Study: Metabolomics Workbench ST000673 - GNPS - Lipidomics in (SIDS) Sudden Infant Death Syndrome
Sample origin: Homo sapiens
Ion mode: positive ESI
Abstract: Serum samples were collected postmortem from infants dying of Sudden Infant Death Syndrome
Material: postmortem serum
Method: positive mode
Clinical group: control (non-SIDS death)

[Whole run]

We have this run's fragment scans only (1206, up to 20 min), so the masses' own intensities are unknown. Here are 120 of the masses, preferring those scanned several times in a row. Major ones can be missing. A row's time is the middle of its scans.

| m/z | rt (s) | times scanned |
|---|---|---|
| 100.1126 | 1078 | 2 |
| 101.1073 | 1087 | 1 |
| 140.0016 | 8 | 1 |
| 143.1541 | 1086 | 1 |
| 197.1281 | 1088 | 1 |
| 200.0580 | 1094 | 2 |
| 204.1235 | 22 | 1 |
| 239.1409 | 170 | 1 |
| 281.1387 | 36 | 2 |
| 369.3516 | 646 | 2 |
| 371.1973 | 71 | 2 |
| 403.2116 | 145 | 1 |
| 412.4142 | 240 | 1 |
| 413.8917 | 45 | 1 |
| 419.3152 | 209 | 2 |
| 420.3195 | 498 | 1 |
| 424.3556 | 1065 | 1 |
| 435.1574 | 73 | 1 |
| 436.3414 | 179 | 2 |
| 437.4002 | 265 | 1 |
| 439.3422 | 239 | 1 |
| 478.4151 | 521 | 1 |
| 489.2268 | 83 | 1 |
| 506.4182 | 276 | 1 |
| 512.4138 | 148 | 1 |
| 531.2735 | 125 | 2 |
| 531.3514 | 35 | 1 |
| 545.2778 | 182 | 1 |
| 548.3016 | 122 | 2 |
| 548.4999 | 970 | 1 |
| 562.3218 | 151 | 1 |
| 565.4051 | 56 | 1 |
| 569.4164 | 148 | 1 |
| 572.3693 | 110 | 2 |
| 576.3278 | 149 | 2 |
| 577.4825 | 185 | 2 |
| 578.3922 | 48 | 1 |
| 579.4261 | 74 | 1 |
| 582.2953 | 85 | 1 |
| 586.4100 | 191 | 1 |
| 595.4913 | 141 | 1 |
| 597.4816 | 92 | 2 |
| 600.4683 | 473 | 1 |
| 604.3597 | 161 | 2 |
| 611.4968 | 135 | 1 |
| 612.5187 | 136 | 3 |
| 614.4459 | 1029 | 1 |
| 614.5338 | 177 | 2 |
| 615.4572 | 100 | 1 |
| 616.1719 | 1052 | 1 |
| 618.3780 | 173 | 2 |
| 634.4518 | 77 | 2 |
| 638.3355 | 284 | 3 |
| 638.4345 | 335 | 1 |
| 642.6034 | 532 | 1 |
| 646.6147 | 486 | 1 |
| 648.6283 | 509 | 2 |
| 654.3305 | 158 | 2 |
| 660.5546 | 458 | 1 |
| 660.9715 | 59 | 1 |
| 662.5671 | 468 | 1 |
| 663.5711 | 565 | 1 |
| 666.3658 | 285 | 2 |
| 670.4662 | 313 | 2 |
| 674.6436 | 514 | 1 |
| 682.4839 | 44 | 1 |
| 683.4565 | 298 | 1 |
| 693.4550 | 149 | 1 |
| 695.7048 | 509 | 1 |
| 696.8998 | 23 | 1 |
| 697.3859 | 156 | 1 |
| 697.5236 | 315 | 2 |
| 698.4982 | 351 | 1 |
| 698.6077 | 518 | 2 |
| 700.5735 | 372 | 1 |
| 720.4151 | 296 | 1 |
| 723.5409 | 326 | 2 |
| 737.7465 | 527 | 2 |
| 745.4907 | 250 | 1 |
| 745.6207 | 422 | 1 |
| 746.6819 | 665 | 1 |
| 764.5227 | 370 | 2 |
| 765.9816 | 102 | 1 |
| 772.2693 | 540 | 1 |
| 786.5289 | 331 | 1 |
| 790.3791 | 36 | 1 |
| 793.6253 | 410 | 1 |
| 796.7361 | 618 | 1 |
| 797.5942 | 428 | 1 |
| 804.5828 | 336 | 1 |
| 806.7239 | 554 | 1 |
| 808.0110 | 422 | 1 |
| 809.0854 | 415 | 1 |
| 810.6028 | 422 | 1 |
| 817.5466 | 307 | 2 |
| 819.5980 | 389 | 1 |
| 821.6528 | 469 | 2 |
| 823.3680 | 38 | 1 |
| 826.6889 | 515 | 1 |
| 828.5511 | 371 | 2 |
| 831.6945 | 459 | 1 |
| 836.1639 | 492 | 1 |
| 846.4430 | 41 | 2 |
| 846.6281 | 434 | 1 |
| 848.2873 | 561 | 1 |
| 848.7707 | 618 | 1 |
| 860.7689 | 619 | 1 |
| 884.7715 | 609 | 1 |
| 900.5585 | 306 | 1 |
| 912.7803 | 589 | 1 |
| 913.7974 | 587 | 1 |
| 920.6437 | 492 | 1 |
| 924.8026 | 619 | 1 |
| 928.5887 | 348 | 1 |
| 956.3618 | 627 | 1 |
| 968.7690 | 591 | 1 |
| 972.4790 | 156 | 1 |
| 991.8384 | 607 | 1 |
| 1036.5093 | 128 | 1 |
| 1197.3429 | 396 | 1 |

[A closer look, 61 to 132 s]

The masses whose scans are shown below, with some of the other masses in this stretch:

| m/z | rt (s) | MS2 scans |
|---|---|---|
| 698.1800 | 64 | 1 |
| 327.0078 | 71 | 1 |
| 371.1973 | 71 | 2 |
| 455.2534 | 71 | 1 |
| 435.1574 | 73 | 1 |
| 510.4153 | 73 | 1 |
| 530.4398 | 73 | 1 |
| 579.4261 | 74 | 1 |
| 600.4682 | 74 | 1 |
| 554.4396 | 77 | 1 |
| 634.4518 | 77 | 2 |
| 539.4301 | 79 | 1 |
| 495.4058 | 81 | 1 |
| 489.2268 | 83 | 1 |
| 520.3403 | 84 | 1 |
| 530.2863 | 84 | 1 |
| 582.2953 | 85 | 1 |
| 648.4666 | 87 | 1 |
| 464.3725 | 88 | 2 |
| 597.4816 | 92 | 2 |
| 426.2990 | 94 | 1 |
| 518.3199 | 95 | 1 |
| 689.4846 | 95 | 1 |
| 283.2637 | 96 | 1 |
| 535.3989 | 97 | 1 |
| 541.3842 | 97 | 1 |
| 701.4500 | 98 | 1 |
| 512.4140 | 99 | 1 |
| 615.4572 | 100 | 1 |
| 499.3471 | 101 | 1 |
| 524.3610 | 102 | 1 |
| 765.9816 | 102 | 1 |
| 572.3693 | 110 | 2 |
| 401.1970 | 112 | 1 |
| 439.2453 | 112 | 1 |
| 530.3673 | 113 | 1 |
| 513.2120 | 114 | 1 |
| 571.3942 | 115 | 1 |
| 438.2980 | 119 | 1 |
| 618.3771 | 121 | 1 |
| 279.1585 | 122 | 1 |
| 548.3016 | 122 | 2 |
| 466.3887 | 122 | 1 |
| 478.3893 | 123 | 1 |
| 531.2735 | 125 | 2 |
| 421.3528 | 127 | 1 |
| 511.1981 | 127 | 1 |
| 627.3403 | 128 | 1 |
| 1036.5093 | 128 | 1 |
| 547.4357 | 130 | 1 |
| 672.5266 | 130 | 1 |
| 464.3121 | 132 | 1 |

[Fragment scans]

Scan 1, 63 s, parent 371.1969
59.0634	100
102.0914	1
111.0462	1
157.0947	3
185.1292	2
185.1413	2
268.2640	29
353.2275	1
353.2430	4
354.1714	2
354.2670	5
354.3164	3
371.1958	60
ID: Composition C21H27N2O4+; not identified further. Another ion of the same compound would help confirm this. Some main peaks are unassigned, so the spectrum may be mixed.

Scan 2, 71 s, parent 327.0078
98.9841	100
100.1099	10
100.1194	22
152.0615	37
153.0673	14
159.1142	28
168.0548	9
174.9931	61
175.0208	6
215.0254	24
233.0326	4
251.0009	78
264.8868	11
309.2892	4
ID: C9H19Cl3O4P+; most likely C9H18Cl3O4P as [M+H]+. No structure assigned.

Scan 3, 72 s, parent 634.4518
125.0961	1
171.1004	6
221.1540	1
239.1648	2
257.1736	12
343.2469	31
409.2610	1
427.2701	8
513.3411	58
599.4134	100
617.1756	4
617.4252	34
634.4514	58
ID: C33H64NO10+; most likely C33H60O10 as [M+NH4]+. No structure assigned.
Candidates for C33H60O10 [M+NH4]+, with the chance of each:
17% CC(C)(CO)COC(=O)CCCCCCCC(=O)OCC(C)(C)COC(=O)CCCCCCCC(=O)OCC(C)(C)CO (in silico)
83% something else
Fragment ions:
m/z 634.4514 precursor
m/z 617.4252 C33H61O10+ (NH3 lost)
m/z 599.4134 C33H59O9+ (H2O + NH3 lost)
m/z 343.2469 C19H35O5+
m/z 257.1736 C14H25O4+

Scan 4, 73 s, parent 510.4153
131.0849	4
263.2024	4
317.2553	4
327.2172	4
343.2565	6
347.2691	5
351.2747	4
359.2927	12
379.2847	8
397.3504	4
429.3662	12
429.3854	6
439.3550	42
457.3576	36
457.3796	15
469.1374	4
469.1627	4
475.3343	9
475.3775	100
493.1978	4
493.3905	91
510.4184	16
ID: Tentative composition C30H56NO5+.
Fragment ions:
m/z 510.4184 precursor
m/z 493.3905 C30H53O5+ (NH3 lost)
m/z 475.3775 C30H51O4+ (H2O + NH3 lost)
m/z 439.3550 C30H47O2+
m/z 379.2847 C23H39O4+ (C7H17NO lost)
m/z 327.2172 C18H31O5+ (C12H25N lost)
m/z 263.2024 C17H27O2+
m/z 131.0849 C10H11+

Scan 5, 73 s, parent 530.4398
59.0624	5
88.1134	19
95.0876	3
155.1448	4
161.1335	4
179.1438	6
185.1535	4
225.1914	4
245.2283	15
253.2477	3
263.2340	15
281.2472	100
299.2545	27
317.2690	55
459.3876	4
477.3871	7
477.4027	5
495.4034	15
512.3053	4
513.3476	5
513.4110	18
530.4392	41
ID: Losses from the precursor: H2O + NH3 to 495.4034. Candidate ion formulas, none certain: C30H60NO6+, score 0.72. Under C30H60NO6+: peaks explained: 495.4034 C30H55O5+, 317.2690 C18H37O4+, 281.2472 C18H33O2+, 179.1438 C12H19O+, 161.1335 C12H17+. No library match.

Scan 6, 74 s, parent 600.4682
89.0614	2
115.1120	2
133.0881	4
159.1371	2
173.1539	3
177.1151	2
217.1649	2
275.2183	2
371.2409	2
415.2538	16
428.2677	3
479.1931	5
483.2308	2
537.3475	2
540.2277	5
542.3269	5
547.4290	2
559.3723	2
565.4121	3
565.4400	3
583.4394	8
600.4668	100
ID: Tentative composition C30H66NO10+.
Fragment ions:
m/z 600.4668 precursor
m/z 583.4394 C30H63O10+ (NH3 lost)
m/z 415.2538 C18H39O10+ (C12H27N lost)
m/z 177.1151 C11H15NO+•
m/z 173.1539 C10H21O2+
m/z 159.1371 C9H19O2+
m/z 115.1120 C7H15O+

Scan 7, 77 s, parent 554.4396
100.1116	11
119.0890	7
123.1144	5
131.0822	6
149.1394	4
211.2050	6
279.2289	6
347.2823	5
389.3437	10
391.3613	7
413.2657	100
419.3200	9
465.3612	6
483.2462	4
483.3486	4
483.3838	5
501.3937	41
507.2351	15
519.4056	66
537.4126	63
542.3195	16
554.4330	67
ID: Losses from the precursor: NH3 to 537.4126, H2O + NH3 to 519.4056. Small ions: 100.1116 C6H14N+. No confident formula. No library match.

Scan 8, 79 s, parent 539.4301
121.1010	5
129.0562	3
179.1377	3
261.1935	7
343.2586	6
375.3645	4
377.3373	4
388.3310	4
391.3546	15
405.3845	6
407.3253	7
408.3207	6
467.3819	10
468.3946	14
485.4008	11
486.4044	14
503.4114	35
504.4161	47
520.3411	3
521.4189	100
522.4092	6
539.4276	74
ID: Tentative composition C32H59O6+.
Candidates for C32H58O6 [M+H]+, with the chance of each:
13% 13,20-dioxodotriacontanedioic acid, O=C(O)CCCCCCCCCCCC(=O)CCCCCCC(=O)CCCCCCCCCCCC(=O)O
87% something else
Fragment ions:
m/z 539.4276 precursor
m/z 521.4189 C32H57O5+ (H2O lost)
m/z 504.4161 C32H56O4+•
m/z 503.4114 C32H55O4+ (2 H2O lost)
m/z 486.4044 C32H54O3+•
m/z 485.4008 C32H53O3+ (3 H2O lost)
m/z 468.3946 C32H52O2+•
m/z 375.3645 C26H47O+ (C6H12O5 lost)
m/z 121.1010 C9H13+

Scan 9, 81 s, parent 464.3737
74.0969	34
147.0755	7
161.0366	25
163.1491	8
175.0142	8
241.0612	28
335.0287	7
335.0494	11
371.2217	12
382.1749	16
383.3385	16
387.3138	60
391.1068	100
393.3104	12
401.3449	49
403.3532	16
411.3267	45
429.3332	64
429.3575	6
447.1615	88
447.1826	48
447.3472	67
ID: Tentative composition C28H50NO4+.

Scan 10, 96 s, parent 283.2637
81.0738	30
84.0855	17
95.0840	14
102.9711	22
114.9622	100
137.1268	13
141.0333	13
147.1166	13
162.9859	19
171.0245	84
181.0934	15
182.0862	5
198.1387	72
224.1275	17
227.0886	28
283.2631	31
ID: Tentative composition C18H35O2+. This spectrum alone may not be enough to confirm it.

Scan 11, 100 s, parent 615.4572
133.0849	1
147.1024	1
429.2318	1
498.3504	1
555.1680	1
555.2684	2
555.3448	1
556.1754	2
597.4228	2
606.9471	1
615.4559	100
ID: Composition C36H64NaO6+; not identified further. Another ion of the same compound would help confirm this.

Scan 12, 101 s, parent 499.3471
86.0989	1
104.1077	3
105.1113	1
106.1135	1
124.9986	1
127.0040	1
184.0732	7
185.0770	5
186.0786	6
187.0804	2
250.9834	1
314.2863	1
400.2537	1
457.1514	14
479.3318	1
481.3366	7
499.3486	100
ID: Losses from the precursor: H2O to 481.3366. Small ions: 104.1077 C5H14NO+. Often a marker: 104.1077 (choline); isomers are possible. No confident formula. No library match.

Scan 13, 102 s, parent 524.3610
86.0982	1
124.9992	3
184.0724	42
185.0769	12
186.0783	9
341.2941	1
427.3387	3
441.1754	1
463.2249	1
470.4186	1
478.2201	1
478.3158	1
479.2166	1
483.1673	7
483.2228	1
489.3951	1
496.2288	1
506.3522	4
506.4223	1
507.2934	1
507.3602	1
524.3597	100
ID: Tentative composition C26H53NO7P+. What was isolated is the M+2 isotope of that ion.

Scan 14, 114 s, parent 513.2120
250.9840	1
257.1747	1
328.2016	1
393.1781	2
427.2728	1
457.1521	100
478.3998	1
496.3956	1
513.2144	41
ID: Losses from the precursor: C4H8 to 457.1521. Candidate ion formulas, none certain: C28H33O9+, score 0.46. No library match.

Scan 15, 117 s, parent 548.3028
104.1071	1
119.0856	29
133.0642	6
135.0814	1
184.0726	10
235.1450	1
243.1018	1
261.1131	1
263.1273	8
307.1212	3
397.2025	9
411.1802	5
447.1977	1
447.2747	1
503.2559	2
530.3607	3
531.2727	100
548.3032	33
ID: C33H42NO6+; most likely C33H38O6 as [M+NH4]+. No structure assigned.
Fragment ions:
m/z 548.3032 precursor
m/z 531.2727 C33H39O6+ (NH3 lost)
m/z 411.1802 C24H27O6+ (C9H15N lost)
m/z 397.2025 C24H29O5+ (C9H13NO lost)
m/z 263.1273 C15H19O4+
m/z 133.0642 C9H9O+
m/z 119.0856 C9H11+

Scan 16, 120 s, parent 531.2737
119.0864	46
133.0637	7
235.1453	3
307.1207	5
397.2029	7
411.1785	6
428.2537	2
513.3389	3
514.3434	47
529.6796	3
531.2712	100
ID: Comes out with scan 15, and together they fit one molecule, C33H38O6, as [M+NH4]+ there and [M+H]+ here. That would make the ion C33H39O6+.

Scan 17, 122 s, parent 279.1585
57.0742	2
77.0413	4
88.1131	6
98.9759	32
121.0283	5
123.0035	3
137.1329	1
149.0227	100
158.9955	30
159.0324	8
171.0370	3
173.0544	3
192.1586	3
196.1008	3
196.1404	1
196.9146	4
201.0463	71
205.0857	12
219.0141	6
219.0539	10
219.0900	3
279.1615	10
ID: Reads as calcium adduct ion (CaC10H27N2O4+).

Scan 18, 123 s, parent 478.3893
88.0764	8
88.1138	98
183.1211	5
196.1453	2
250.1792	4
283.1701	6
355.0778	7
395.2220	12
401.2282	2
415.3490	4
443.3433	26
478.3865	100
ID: Tentative composition C29H52NO4+. This spectrum alone may not be enough to confirm it.

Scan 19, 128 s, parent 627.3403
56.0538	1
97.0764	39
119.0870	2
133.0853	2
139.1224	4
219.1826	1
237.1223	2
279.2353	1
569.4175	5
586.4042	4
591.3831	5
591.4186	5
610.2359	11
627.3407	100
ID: Small ions: 139.1224 C8H15N2+, 97.0764 C5H9N2+. No confident formula. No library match.

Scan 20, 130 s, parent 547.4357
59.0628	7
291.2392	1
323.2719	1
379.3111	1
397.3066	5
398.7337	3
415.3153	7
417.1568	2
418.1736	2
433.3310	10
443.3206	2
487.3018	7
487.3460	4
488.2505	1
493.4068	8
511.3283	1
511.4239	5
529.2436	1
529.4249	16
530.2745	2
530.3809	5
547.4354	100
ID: Tentative composition C34H59O5+.

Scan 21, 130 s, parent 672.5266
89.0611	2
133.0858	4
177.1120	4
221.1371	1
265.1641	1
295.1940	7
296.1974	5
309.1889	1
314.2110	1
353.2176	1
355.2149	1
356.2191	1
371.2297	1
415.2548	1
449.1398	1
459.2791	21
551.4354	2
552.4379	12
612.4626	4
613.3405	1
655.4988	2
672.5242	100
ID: Tentative composition C34H74NO11+.
Fragment ions:
m/z 672.5242 precursor
m/z 655.4988 C34H71O11+ (NH3 lost)
m/z 552.4379 C33H60O6+•
m/z 459.2791 C20H43O11+
m/z 415.2548 C18H39O10+
m/z 296.1974 C17H28O4+•
m/z 295.1940 C20H25NO+•
m/z 177.1120 C8H17O4+
m/z 133.0858 C6H13O3+

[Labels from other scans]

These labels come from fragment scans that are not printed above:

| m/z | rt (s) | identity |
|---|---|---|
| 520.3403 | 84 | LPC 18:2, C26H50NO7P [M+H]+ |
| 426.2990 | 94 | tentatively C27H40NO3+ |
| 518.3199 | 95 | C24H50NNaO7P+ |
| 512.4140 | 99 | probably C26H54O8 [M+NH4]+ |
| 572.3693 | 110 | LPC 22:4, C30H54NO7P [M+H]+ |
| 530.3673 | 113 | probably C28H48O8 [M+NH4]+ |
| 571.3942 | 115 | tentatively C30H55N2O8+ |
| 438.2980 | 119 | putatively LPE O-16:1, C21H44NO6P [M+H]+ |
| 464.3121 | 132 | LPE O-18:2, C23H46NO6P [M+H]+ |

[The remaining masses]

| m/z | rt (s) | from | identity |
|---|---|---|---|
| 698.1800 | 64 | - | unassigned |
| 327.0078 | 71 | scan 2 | probably C9H18Cl3O4P [M+H]+ |
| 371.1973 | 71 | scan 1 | probably C21H27N2O4+ (the spectrum may be mixed) |
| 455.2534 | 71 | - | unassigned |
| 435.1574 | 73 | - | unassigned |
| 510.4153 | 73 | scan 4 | tentatively C30H56NO5+ |
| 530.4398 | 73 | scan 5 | unassigned |
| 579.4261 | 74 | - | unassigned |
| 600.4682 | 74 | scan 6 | tentatively C30H66NO10+ |
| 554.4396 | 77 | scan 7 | unassigned |
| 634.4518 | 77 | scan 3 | probably C33H60O10 [M+NH4]+ |
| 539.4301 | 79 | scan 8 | tentatively C32H59O6+ |
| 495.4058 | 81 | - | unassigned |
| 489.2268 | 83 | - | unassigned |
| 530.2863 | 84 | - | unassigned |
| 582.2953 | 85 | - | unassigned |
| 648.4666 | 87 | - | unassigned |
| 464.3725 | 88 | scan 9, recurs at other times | tentatively C28H50NO4+ (perhaps background, or a peak's tail) |
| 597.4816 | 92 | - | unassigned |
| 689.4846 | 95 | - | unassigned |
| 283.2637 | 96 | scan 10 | tentatively C18H35O2+ |
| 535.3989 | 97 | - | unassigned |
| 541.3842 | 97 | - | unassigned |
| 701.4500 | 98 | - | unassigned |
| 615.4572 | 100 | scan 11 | probably C36H64NaO6+ |
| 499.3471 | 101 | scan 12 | unassigned |
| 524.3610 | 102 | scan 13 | perhaps an isotope peak of C26H53NO7P+ |
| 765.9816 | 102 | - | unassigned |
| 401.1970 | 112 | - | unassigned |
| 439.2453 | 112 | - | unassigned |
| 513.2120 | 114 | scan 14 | unassigned |
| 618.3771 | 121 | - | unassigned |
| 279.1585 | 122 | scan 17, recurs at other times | probably a calcium adduct ion (perhaps background, or a peak's tail) |
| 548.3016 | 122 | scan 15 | probably C33H38O6 [M+NH4]+ |
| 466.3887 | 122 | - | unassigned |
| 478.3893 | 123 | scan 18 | tentatively C29H52NO4+ |
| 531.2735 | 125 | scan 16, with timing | probably [M+H]+ of the molecule that gives 548.3016 (C33H38O6) |
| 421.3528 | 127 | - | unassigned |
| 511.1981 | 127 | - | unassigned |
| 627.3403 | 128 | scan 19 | unassigned |
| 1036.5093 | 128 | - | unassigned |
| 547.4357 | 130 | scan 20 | tentatively C34H59O5+ |
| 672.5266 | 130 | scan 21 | tentatively C34H74NO11+ |

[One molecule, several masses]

- At 122 s, 2 masses probably come from one molecule, C33H38O6: 548.3016 [M+NH4]+ and 531.2735 [M+H]+.